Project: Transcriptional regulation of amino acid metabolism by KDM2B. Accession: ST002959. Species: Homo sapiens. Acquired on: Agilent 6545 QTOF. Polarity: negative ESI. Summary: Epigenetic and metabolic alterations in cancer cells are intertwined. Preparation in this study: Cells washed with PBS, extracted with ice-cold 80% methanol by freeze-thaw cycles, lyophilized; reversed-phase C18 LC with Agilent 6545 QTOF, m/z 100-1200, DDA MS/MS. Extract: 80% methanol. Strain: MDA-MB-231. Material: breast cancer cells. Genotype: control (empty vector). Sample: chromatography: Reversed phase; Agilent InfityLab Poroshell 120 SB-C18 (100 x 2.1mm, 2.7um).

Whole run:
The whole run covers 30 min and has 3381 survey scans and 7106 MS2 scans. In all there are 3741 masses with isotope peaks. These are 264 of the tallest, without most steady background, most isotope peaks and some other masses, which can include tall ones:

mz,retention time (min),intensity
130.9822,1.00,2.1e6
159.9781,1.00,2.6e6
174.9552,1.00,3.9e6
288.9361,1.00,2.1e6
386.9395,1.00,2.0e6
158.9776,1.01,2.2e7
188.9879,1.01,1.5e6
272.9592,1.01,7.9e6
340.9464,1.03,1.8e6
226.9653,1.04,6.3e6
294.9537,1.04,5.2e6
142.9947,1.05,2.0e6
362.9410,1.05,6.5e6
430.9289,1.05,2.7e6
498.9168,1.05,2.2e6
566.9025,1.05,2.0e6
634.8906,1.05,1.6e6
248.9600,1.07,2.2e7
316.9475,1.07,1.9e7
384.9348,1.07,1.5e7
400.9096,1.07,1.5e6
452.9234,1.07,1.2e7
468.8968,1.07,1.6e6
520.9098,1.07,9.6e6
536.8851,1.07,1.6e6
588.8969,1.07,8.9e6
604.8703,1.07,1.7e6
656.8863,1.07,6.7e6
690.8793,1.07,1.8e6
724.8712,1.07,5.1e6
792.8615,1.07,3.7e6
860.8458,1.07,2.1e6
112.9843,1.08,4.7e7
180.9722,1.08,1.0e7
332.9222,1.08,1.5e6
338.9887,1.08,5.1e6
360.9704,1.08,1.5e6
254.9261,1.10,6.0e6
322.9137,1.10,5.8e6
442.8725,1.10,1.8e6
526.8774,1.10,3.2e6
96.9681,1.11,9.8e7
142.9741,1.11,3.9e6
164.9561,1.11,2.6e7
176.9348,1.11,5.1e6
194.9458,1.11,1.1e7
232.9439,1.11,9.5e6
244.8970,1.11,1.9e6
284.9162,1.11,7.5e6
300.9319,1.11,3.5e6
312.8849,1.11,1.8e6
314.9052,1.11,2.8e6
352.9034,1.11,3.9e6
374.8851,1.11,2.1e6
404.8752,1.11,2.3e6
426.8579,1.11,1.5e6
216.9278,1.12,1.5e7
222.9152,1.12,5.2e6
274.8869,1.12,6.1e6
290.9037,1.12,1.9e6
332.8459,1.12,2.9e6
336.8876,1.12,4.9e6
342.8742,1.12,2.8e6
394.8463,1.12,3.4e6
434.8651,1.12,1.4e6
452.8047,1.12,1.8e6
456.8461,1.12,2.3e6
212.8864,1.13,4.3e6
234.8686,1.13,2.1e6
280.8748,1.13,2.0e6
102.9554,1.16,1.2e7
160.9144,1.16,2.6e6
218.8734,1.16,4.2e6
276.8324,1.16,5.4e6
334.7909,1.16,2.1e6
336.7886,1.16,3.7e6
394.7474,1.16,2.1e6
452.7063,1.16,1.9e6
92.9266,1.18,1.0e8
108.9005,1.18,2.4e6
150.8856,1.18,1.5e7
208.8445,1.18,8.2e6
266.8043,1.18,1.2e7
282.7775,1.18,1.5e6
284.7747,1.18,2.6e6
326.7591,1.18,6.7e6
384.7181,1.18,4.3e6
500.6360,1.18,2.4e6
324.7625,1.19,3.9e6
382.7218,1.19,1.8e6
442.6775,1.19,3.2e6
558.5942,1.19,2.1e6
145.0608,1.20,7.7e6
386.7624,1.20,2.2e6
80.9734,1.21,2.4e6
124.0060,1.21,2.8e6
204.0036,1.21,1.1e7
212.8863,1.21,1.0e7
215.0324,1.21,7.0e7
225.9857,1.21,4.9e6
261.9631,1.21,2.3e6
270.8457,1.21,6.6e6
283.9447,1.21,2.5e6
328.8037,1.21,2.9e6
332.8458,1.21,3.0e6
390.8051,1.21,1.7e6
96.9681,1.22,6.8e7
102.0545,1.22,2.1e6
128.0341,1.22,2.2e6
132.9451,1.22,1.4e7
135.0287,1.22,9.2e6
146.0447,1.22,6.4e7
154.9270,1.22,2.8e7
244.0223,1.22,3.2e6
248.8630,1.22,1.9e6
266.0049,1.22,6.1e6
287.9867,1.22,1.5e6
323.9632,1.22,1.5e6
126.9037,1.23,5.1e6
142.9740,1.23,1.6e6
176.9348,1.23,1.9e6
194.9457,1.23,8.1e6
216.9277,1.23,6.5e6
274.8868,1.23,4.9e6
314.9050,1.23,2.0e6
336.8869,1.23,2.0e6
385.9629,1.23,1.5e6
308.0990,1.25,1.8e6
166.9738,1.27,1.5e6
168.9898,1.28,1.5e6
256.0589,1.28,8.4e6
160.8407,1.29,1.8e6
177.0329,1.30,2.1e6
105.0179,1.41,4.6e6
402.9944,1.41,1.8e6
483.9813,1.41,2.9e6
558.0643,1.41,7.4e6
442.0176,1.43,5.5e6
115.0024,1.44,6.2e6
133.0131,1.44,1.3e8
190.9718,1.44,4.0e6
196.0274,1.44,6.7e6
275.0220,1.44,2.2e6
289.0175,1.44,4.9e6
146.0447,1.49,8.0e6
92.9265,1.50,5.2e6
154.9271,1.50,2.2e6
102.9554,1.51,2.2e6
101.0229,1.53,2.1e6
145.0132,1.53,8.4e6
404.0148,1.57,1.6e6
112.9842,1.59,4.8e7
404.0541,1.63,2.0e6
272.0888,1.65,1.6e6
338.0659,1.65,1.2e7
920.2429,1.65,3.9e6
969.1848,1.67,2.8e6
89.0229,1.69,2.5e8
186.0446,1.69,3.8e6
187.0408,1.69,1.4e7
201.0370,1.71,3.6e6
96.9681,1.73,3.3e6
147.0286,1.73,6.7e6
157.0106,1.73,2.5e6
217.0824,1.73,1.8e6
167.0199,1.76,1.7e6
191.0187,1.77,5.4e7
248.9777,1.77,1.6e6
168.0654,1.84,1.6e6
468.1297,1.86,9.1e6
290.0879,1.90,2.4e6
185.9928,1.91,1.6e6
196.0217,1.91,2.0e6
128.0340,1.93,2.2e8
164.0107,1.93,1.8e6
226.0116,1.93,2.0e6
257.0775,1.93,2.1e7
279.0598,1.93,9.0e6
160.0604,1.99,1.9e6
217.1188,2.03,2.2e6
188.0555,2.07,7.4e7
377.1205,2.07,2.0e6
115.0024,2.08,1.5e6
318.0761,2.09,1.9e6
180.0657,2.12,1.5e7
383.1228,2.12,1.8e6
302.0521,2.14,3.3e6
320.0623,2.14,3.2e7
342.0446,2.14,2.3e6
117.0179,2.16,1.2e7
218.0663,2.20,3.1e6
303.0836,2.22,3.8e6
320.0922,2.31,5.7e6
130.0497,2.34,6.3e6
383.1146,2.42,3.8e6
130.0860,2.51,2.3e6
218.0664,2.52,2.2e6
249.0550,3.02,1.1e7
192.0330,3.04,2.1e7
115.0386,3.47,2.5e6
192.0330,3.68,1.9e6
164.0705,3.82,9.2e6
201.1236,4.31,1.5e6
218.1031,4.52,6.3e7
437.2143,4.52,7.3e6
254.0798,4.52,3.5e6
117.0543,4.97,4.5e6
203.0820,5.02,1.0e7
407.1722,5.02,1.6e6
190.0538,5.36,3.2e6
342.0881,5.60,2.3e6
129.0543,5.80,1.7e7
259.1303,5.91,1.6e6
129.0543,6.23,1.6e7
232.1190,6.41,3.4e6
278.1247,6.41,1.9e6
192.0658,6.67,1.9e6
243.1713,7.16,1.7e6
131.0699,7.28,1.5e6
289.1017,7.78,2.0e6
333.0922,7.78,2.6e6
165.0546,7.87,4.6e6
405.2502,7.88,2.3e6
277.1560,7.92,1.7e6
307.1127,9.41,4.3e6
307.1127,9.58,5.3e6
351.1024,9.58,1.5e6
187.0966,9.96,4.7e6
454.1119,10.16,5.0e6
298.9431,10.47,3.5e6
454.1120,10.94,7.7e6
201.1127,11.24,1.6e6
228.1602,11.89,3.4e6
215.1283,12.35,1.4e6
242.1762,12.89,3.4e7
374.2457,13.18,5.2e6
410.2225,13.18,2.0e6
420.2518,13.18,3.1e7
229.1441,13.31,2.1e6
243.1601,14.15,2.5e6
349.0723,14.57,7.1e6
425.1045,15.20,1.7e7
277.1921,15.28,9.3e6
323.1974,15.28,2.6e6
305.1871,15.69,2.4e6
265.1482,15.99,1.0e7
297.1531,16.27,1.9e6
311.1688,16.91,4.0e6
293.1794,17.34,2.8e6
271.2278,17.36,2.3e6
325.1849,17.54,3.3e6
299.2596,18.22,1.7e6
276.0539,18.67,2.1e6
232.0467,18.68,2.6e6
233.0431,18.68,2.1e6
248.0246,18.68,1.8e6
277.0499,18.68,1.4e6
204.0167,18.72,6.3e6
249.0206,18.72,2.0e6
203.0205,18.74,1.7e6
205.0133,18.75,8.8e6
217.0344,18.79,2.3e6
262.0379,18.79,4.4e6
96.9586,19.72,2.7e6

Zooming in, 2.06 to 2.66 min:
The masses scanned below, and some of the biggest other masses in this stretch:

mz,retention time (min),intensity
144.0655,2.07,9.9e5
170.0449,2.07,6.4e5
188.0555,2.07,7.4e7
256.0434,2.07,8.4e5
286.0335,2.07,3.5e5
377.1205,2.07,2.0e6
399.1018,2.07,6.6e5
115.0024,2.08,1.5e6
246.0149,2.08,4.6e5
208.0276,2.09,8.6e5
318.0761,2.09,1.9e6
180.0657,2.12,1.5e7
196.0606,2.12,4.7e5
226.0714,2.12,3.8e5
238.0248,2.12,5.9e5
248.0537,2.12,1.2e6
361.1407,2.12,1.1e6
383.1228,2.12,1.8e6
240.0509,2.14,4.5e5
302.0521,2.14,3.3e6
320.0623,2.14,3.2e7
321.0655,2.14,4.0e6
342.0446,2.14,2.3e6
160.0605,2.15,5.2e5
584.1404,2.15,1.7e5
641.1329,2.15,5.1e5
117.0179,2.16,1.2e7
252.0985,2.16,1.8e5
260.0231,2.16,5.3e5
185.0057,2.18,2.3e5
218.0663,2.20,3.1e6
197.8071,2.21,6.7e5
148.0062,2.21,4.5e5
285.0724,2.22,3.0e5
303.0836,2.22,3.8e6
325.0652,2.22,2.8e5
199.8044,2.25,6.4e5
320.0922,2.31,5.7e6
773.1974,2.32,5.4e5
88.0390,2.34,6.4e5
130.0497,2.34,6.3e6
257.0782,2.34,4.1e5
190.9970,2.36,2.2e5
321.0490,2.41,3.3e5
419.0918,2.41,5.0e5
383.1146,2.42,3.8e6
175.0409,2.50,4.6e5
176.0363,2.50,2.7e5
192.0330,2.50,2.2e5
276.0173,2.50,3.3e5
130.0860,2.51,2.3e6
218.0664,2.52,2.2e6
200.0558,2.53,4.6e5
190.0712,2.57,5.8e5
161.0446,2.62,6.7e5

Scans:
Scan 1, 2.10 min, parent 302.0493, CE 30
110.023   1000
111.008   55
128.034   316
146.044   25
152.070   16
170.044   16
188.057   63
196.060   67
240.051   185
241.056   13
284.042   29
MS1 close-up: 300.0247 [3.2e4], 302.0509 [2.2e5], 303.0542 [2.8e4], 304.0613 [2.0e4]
Ion formula C9H11F3NO7-; adduct and structure open. Estimated probability 0.98. Class: Carboxylic acids and derivatives. Another ion of the same compound would help confirm this.
Assigned peaks: 110.023: C5H4NO2- | 111.008: C5H3O3- | 128.034: C5H6NO3- | 240.051: C7H11FNO7- (loss of C2F2)

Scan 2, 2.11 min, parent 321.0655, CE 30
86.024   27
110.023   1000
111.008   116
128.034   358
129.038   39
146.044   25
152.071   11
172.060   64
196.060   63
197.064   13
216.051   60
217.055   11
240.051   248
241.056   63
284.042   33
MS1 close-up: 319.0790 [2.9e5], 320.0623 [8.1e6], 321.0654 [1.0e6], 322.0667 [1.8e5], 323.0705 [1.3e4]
Ion C11H14NO10-, likely [M-H]- of C11H15NO10; structure open. Estimated probability 0.93. Class: Carboxylic acids and derivatives. The selected precursor is its M+1 isotope peak.

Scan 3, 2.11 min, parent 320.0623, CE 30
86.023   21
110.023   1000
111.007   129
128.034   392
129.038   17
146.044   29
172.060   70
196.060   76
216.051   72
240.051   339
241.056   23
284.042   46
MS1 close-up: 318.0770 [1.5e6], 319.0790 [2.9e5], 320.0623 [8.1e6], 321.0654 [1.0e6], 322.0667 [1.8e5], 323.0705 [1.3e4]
Ion C11H14NO10-, likely [M-H]- of C11H15NO10; structure open. Estimated probability 1.00.
Assigned peaks: 110.023: C5H4NO2- | 111.007: C5H3O3- | 128.034: C5H6NO3- | 172.060: C7H10NO4- | 196.060: C9H10NO4-
Candidates for C11H15NO10 [M-H]-, with the chance of each: O=C(O)CCC(NC(=O)CC(O)(CC(=O)O)C(=O)O)C(=O)O (0.47) | O=C(O)CCC(NC(=O)C(O)(CC(=O)O)CC(=O)O)C(=O)O (0.30) | other (0.23)

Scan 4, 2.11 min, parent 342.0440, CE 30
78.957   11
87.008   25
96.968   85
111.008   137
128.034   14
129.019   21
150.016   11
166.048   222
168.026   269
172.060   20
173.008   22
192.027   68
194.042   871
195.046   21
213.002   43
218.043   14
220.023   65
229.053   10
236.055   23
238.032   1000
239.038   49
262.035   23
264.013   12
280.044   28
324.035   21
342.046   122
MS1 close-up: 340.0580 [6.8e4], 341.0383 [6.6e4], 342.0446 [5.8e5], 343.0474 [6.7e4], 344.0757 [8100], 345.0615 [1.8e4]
Appears at about the same time as scan 3, and the two masses fit one molecule, C11H15NO10, as [M-H]- there and [M+Na-2H]- here. The ion is then C11H13NNaO10-.
Assigned peaks: 111.008: C5H3O3- | 166.048: C6H9NNaO3- | 168.026: C5H7NNaO4- | 192.027: C7H7NNaO4- | 194.042: C7H9NNaO4- | 213.002: C8H5O7- | 220.023: C10H6NO5- | 238.032: C8H9NNaO6- | 239.038: C7H11O9-

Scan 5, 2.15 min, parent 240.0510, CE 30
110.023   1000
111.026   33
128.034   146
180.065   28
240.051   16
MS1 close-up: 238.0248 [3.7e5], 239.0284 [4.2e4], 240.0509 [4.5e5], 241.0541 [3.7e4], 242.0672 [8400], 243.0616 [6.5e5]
Appears at about the same time as scan 1, whose fragments include this mass, so it may be a piece broken off in the ion source. Without that clue: Ion C10H10NO6-, likely [M-H]- of C10H11NO6; structure open. Estimated probability 0.82.
Assigned peaks: 110.023: C5H4NO2- | 128.034: C5H6NO3- | 240.051: C10H10NO6- (precursor)

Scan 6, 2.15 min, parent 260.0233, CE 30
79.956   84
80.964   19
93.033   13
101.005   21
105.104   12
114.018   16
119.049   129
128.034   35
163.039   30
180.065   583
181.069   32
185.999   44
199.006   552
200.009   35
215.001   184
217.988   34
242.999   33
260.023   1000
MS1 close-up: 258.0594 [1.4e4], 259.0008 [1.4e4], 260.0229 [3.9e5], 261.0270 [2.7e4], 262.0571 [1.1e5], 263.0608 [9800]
[M-H]- of C9H11NO6S, probably tyrosine O-sulfate, NC(Cc1ccc(OS(=O)(=O)O)cc1)C(=O)O. Estimated probability 0.78.
Assigned peaks: 119.049: C8H7O- | 128.034: C5H6NO3- | 163.039: C9H7O3- (loss of H3NO3S) | 180.065: C9H10NO3- from *Oc1ccc(CC(N)C(=O)O)cc1 | 199.006: C8H7O4S- (loss of CH3NO2) | 215.001: C8H7O5S- (loss of CH3NO) | 260.023: C9H10NO6S- (precursor)
Candidates for C9H11NO6S [M-H]-, with the chance of each: tyrosine O-sulfate, NC(Cc1ccc(OS(=O)(=O)O)cc1)C(=O)O (0.78) | other (0.22)

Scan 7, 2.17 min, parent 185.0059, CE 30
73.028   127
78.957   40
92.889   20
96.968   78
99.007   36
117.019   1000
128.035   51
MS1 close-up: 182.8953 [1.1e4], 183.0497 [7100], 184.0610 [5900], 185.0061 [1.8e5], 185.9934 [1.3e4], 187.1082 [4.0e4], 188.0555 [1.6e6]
Formula: undetermined. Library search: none.

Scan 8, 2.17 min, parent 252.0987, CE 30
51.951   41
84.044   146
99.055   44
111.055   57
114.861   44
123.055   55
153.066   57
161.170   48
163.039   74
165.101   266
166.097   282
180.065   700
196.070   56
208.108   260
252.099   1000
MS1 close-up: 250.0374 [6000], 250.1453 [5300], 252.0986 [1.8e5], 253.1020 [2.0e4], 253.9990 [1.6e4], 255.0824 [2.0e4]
Mass differences fit CO2 to 208.108, C3H2O3 to 166.097. Formula: undetermined. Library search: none.

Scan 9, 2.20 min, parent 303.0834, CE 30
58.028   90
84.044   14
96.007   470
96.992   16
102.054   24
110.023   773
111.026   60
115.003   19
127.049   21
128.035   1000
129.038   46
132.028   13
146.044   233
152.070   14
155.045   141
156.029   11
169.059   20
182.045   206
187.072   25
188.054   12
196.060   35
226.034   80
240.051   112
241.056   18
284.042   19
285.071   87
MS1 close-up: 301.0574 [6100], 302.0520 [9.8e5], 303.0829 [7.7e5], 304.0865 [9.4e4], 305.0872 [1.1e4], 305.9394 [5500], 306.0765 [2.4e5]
Likely spaglumic acid, CC(=O)NC(CC(=O)O)C(=O)NC(CCC(=O)O)C(=O)O or a close isomer (C11H16N2O8, [M-H]-). Estimated probability 0.72. Class: Carboxylic acids and derivatives.
Assigned peaks: 96.007: C4H2NO2- | 110.023: C5H4NO2- | 128.035: C5H6NO3- | 146.044: C5H8NO4- | 155.045: C6H7N2O3- | 182.045: C8H8NO4- | 226.034: C9H8NO6- (loss of C2H7NO2) | 285.071: C11H13N2O7- (loss of H2O)

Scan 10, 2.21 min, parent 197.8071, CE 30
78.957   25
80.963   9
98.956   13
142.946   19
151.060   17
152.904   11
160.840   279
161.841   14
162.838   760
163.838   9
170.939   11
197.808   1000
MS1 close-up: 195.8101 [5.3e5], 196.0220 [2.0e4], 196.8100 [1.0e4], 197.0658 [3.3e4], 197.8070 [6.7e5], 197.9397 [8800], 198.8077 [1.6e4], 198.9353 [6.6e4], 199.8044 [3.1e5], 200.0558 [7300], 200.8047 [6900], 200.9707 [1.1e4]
Reads as inorganic or metal-containing ion. Estimated probability 0.80.

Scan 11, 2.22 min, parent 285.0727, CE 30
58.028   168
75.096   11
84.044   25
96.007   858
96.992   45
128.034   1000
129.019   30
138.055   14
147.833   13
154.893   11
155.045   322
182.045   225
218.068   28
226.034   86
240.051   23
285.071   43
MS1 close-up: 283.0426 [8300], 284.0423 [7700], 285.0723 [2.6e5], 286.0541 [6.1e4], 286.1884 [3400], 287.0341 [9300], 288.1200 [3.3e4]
Appears at about the same time as scan 9, and the two masses fit one molecule, C11H16N2O8, as [M-H]- there and [M-H-H2O]- here. The ion is then C11H13N2O7-.
Assigned peaks: 96.992: C4HO3- | 128.034: C5H6NO3- | 155.045: C6H7N2O3- | 182.045: C8H8NO4- | 226.034: C9H8NO6- (loss of C2H5NO) | 285.071: C11H13N2O7- (precursor)

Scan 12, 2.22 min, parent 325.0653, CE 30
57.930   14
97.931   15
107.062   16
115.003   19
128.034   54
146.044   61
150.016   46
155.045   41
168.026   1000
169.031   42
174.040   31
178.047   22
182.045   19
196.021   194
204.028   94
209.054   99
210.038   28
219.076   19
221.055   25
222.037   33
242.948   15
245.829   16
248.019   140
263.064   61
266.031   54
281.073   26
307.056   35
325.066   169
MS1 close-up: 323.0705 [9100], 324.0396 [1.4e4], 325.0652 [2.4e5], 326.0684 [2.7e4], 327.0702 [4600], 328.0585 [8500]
Elutes with scan 9, and the two masses fit one molecule, C11H16N2O8, as [M-H]- there and [M+Na-2H]- here. [M+Na-2H]- of C11H16N2O8; a weak lead is spaglumic acid, CC(=O)NC(CC(=O)O)C(=O)NC(CCC(=O)O)C(=O)O or something close to it. Another ion of the same compound would help confirm this. Estimated probability 0.67.
Assigned peaks: 128.034: C5H6NO3- | 146.044: C5H8NO4- | 150.016: C5H5NNaO3- | 155.045: C6H7N2O3- | 168.026: C5H7NNaO4- | 196.021: C6H7NNaO5- | 204.028: C10H6NO4- | 209.054: C7H10N2NaO4- | 248.019: C11H6NO6- | 263.064: C10H12N2NaO5- (loss of CH2O3) | 325.066: C11H14N2NaO8- (precursor)

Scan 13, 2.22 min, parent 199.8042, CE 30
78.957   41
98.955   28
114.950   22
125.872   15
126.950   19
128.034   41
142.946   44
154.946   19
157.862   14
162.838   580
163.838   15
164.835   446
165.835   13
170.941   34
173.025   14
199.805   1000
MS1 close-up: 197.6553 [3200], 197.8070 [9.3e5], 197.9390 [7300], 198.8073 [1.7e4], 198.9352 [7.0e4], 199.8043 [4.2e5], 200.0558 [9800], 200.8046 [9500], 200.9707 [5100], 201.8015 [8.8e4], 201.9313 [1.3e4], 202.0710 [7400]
Reads as inorganic or metal-containing ion. Estimated probability 0.80.

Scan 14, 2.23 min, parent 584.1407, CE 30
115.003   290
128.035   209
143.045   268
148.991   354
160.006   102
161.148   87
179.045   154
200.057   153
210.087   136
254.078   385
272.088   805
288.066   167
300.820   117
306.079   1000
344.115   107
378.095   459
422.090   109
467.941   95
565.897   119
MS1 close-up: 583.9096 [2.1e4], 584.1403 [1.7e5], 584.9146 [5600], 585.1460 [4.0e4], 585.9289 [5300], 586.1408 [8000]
Tentative formulas, best first: C20H32N3O13P2- 0.12. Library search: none.

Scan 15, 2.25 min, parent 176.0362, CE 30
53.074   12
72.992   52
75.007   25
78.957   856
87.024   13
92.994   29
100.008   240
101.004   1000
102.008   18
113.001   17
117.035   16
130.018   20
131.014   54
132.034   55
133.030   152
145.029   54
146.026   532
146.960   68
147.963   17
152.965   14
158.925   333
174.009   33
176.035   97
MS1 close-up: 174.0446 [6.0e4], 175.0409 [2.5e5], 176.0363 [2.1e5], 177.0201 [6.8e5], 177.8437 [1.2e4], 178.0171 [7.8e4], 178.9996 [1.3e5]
Mass differences fit HNCO to 133.030, C2H5NO2 to 101.004. Formula: undetermined. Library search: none.

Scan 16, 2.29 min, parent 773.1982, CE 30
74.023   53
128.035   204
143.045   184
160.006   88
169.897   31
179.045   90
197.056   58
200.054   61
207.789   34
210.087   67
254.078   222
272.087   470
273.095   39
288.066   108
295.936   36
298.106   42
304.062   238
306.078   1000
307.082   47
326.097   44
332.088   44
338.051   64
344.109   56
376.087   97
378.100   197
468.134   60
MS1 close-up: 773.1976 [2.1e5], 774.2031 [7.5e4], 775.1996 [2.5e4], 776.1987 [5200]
Formula: undetermined. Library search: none.

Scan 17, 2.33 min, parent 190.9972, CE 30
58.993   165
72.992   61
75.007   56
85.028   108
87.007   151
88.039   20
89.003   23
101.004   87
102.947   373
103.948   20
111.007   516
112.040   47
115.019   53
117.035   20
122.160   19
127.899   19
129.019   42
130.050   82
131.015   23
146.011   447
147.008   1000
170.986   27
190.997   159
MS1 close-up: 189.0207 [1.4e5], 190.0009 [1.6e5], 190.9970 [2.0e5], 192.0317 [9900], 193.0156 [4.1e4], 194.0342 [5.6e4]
Formula: undetermined. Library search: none.

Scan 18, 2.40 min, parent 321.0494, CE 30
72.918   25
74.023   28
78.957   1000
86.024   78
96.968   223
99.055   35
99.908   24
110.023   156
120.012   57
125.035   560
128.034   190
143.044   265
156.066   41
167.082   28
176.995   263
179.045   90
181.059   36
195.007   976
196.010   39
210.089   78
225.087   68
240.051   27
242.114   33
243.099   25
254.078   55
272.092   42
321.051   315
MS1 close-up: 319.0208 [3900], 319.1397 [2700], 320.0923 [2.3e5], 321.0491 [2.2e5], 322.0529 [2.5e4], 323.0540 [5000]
Ion formula C10H14N2O8P-; adduct and structure open. Estimated probability 1.00.
Assigned peaks: 86.024: C3H4NO2- | 96.968: H2O4P- | 110.023: C5H4NO2- | 125.035: C5H5N2O2- | 128.034: C5H6NO3- | 143.044: C5H7N2O3- | 156.066: C7H10NO3- | 176.995: C5H6O5P- | 179.045: C8H7N2O3- | 195.007: C8H6NO3P-• | 225.087: C10H13N2O4- (loss of HO4P) | 321.051: C10H14N2O8P- (precursor)

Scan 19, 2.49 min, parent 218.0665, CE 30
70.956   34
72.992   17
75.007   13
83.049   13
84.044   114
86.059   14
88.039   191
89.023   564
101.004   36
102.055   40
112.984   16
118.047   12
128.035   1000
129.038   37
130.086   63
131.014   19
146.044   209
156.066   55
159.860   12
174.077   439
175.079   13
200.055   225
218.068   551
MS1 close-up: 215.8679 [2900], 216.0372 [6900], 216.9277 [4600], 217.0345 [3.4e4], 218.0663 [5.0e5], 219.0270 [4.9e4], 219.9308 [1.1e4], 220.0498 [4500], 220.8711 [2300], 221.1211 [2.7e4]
Mass differences fit H2O to 200.055, C5H7NO3 to 89.023. Formula: undetermined. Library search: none.

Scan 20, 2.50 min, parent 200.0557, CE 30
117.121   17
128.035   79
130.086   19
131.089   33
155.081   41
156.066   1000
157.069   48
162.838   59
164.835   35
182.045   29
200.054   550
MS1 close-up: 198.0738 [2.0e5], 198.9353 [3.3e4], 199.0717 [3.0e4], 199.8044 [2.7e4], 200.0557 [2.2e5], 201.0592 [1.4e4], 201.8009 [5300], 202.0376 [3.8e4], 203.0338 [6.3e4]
Ion C8H10NO5-, likely [M-H-H2O]- of C8H13NO6; structure open. Another ion of the same compound would help confirm this. Estimated probability 0.84.
Assigned peaks: 128.035: C5H6NO3- (loss of C3H4O2) | 156.066: C7H10NO3- (loss of CO2) | 200.054: C8H10NO5- (precursor)

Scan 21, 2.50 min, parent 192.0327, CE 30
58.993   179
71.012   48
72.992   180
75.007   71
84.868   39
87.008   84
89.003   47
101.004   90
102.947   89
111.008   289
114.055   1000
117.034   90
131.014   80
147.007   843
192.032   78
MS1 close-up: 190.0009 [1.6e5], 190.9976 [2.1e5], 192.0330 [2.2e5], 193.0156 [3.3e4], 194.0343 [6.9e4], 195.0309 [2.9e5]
Formula: undetermined. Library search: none.

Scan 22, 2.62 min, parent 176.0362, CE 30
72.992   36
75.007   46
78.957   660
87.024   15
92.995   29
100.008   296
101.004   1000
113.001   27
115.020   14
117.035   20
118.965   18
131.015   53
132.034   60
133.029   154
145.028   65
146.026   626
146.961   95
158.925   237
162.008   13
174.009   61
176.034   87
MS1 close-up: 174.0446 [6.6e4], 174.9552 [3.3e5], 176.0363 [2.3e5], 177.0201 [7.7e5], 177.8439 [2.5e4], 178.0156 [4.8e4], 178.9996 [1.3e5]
Mass differences fit HNCO to 133.029, C2H5NO2 to 101.004. Formula: undetermined. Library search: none.

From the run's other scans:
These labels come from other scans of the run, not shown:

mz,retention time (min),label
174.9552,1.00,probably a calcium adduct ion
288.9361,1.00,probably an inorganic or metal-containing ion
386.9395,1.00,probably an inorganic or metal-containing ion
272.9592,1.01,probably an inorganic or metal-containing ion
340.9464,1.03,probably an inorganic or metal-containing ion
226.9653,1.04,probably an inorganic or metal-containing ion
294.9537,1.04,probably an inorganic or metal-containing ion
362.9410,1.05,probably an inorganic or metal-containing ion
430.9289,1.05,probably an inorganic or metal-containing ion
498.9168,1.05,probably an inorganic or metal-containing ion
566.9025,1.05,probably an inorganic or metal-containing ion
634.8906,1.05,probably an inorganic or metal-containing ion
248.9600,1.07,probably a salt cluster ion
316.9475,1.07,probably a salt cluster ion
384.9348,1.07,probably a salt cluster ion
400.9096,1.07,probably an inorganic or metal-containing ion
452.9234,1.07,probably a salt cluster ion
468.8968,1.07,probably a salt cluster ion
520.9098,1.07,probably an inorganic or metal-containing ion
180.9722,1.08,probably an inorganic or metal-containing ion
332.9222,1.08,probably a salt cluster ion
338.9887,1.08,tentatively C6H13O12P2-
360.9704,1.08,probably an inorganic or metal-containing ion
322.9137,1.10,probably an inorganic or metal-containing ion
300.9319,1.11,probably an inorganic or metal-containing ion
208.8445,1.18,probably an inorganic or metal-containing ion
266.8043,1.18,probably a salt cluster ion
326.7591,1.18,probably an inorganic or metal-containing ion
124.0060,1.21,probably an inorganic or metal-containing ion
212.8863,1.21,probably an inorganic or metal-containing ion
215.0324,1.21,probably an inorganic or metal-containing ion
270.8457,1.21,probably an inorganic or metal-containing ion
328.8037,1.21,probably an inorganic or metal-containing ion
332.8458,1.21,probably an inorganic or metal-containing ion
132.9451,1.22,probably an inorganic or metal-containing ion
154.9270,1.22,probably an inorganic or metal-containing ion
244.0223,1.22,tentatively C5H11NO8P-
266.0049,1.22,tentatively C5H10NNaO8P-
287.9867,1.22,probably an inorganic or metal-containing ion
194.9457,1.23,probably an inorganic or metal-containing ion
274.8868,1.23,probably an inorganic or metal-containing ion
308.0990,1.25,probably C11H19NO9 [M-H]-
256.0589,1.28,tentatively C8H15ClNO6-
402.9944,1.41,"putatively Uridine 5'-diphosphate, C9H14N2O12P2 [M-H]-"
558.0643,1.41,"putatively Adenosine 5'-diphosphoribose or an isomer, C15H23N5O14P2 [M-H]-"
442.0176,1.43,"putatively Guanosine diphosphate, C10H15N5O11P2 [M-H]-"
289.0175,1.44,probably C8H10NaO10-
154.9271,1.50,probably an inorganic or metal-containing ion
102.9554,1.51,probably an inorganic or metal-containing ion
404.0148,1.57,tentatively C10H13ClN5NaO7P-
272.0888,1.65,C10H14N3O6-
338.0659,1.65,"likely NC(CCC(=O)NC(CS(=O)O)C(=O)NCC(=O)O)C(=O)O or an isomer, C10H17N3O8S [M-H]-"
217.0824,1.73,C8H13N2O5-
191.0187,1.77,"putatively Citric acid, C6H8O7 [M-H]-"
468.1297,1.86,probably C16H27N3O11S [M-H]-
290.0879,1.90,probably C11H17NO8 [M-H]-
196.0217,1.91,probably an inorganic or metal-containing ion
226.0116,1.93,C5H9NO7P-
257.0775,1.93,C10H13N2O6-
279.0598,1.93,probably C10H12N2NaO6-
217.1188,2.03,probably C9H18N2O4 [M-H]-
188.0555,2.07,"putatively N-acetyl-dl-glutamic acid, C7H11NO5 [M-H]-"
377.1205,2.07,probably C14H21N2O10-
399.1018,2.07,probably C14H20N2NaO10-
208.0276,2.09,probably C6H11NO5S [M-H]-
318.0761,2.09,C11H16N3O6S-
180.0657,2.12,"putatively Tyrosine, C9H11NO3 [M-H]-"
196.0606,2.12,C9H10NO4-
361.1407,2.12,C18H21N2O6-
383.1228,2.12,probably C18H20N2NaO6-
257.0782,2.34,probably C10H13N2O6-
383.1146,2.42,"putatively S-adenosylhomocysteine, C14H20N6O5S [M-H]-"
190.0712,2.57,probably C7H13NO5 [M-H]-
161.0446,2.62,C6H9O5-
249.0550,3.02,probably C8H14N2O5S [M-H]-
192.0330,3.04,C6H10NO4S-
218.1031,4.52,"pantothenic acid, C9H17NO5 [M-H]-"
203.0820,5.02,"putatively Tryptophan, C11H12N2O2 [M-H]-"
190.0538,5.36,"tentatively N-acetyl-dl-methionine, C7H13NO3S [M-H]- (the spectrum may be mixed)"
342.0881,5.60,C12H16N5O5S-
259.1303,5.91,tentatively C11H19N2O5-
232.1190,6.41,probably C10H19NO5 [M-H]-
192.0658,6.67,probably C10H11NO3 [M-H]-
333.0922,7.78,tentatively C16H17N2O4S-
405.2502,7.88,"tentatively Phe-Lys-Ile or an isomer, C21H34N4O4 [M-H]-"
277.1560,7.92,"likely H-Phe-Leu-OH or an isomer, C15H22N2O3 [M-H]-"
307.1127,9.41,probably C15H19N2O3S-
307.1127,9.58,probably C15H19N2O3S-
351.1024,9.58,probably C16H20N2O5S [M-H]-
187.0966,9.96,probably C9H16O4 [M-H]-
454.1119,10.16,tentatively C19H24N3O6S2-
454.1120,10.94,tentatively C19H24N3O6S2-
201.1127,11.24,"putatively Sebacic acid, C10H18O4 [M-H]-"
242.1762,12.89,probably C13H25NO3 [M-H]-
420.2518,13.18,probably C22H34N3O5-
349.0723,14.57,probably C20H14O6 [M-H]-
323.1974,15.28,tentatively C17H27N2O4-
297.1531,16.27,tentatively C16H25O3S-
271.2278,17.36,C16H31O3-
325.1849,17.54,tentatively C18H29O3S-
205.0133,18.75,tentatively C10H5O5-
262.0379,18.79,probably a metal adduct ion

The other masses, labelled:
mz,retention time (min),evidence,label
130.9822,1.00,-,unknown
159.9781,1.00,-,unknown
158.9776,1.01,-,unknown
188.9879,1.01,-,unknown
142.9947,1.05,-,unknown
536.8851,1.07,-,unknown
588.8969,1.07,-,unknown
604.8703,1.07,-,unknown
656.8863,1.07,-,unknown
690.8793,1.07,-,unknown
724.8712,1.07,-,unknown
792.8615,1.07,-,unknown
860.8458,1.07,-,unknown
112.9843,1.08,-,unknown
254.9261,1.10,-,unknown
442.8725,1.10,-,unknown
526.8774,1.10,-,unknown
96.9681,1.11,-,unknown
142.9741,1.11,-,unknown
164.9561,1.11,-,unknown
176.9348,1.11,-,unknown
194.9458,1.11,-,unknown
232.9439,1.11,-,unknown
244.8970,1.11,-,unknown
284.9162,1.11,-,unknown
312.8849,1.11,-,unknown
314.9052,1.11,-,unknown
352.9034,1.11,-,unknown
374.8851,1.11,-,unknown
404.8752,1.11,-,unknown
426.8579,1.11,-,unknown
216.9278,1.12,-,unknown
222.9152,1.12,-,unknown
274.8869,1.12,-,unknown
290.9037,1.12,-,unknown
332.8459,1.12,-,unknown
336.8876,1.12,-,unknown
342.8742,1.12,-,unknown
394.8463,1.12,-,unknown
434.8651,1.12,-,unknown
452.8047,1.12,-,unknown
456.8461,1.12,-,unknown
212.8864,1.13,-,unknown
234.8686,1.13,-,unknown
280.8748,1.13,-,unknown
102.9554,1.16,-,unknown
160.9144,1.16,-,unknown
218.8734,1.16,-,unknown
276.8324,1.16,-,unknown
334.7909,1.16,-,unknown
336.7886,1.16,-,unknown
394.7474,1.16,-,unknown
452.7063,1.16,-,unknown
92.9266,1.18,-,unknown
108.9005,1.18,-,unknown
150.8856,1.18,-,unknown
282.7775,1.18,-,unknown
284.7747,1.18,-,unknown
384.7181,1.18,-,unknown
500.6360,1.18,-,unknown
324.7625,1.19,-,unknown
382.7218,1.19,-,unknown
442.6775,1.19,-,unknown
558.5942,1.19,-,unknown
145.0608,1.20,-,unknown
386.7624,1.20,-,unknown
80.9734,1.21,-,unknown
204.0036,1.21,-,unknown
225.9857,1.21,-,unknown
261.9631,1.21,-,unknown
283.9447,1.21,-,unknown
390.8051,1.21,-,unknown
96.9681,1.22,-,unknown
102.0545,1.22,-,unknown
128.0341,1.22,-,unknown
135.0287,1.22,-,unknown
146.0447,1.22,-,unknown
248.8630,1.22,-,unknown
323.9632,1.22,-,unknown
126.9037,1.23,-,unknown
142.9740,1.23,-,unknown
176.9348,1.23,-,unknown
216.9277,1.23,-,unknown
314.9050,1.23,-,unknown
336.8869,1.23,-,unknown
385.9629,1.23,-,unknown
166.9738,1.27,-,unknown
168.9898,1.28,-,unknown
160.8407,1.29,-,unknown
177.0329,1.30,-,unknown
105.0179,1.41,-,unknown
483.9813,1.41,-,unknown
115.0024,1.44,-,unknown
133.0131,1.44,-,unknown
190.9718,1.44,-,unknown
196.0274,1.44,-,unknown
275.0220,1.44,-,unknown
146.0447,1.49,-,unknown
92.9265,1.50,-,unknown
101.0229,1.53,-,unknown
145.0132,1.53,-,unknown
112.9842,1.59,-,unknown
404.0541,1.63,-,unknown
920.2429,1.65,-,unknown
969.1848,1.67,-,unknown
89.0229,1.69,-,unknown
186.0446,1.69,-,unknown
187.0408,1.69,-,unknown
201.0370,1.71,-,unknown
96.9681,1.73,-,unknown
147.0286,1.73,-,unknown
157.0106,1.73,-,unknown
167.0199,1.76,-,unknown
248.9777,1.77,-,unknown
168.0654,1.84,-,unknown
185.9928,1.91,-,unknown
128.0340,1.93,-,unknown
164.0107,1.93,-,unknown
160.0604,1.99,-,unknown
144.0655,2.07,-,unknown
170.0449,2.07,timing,probably [M-H-H2O]- of the molecule that gives 188.0555 (putatively N-acetyl-dl-glutamic acid)
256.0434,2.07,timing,probably [M-H+HCOONa]- of the molecule that gives 188.0555 (putatively N-acetyl-dl-glutamic acid)
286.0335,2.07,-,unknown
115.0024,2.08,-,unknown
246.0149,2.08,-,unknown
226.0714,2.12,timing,probably [M+HCOO]- of the molecule that gives 180.0657 (putatively Tyrosine)
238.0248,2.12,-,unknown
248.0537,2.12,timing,probably [M-H+HCOONa]- of the molecule that gives 180.0657 (putatively Tyrosine)
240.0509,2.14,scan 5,probably C10H11NO6 [M-H]-
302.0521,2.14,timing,probably [M-H-H2O]- of the molecule that gives 320.0623 (C11H15NO10)
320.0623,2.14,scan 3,probably C11H15NO10 [M-H]-
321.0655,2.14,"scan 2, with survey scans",probably an isotope peak of 320.0623
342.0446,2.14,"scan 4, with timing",probably [M+Na-2H]- of the molecule that gives 320.0623 (C11H15NO10)
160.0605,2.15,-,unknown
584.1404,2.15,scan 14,unknown
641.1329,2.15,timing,probably [2M-H]- of the molecule that gives 320.0623 (C11H15NO10)
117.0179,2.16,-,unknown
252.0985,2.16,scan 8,unknown
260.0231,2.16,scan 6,"likely tyrosine O-sulfate, C9H11NO6S [M-H]-"
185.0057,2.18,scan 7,unknown
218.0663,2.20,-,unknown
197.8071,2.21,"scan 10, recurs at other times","probably an inorganic or metal-containing ion (perhaps background, or a peak's tail)"
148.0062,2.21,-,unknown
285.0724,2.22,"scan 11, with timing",probably [M-H-H2O]- of the molecule that gives 303.0836 (likely spaglumic acid or an isomer)
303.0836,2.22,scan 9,"likely spaglumic acid or an isomer, C11H16N2O8 [M-H]-"
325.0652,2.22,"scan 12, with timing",probably [M+Na-2H]- of the molecule that gives 303.0836 (likely spaglumic acid or an isomer)
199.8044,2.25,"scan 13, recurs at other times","probably an inorganic or metal-containing ion (perhaps background, or a peak's tail)"
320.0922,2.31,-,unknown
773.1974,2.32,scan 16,unknown
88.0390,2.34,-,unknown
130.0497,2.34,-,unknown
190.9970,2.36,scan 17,unknown
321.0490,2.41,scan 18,C10H14N2O8P-
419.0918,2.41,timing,probably [M+Cl]- of the molecule that gives 383.1146 (putatively S-adenosylhomocysteine)
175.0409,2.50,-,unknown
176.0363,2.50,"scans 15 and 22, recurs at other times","unknown (perhaps background, or a peak's tail)"
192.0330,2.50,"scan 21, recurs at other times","unknown (perhaps background, or a peak's tail)"
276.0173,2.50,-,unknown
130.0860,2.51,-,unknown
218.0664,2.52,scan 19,unknown
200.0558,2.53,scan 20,probably C8H13NO6 [M-H-H2O]-
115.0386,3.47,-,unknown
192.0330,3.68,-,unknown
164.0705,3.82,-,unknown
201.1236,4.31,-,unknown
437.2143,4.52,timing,probably [2M-H]- of the molecule that gives 218.1031 (pantothenic acid)
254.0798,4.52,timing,probably [M+Cl]- of the molecule that gives 218.1031 (pantothenic acid)
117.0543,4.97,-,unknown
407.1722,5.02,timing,probably [2M-H]- of the molecule that gives 203.0820 (putatively Tryptophan)
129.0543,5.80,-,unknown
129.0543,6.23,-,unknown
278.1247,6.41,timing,probably [M+HCOO]- of the molecule that gives 232.1190 (C10H19NO5)
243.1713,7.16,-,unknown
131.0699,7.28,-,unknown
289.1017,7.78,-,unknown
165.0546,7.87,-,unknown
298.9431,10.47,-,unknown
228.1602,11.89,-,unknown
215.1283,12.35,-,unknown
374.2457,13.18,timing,probably [M-H]- of the molecule that gives 420.2518 (C21H33N3O3)
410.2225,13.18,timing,probably [M+Cl]- of the molecule that gives 420.2518 (C21H33N3O3)
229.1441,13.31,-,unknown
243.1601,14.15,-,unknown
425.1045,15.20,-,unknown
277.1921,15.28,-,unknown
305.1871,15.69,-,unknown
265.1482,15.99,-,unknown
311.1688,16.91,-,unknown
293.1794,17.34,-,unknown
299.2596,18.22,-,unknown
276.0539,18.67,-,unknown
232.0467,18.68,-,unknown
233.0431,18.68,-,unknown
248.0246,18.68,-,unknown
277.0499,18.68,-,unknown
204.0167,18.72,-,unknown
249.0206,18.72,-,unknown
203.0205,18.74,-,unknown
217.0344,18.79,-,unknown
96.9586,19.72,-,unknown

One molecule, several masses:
- At 2.07 min, 3 masses probably come from one molecule, putatively N-acetyl-dl-glutamic acid (C7H11NO5): 188.0555 [M-H]-, 256.0434 [M-H+HCOONa]- and 170.0449 [M-H-H2O]-.
- At 2.12 min, 3 masses probably come from one molecule, putatively Tyrosine (C9H11NO3): 180.0657 [M-H]-, 226.0714 [M+HCOO]- and 248.0537 [M-H+HCOONa]-.
- At 2.14 min, 4 masses probably come from one molecule, C11H15NO10: 320.0623 [M-H]-, 342.0446 [M+Na-2H]-, 302.0521 [M-H-H2O]- and 641.1329 [2M-H]-.
- At 2.22 min, 3 masses probably come from one molecule, likely spaglumic acid or an isomer (C11H16N2O8): 303.0836 [M-H]-, 325.0652 [M+Na-2H]- and 285.0724 [M-H-H2O]-.
- At 2.42 min, 2 masses probably come from one molecule, putatively S-adenosylhomocysteine (C14H20N6O5S): 383.1146 [M-H]- and 419.0918 [M+Cl]-.
- At 4.52 min, 3 masses probably come from one molecule, pantothenic acid (C9H17NO5): 218.1031 [M-H]-, 254.0798 [M+Cl]- and 437.2143 [2M-H]-.
- At 5.02 min, 2 masses probably come from one molecule, putatively Tryptophan (C11H12N2O2): 203.0820 [M-H]- and 407.1722 [2M-H]-.
- At 6.41 min, 2 masses probably come from one molecule, C10H19NO5: 232.1190 [M-H]- and 278.1247 [M+HCOO]-.
- At 13.18 min, 3 masses probably come from one molecule, C21H33N3O3: 420.2518 [M+HCOO]-, 374.2457 [M-H]- and 410.2225 [M+Cl]-.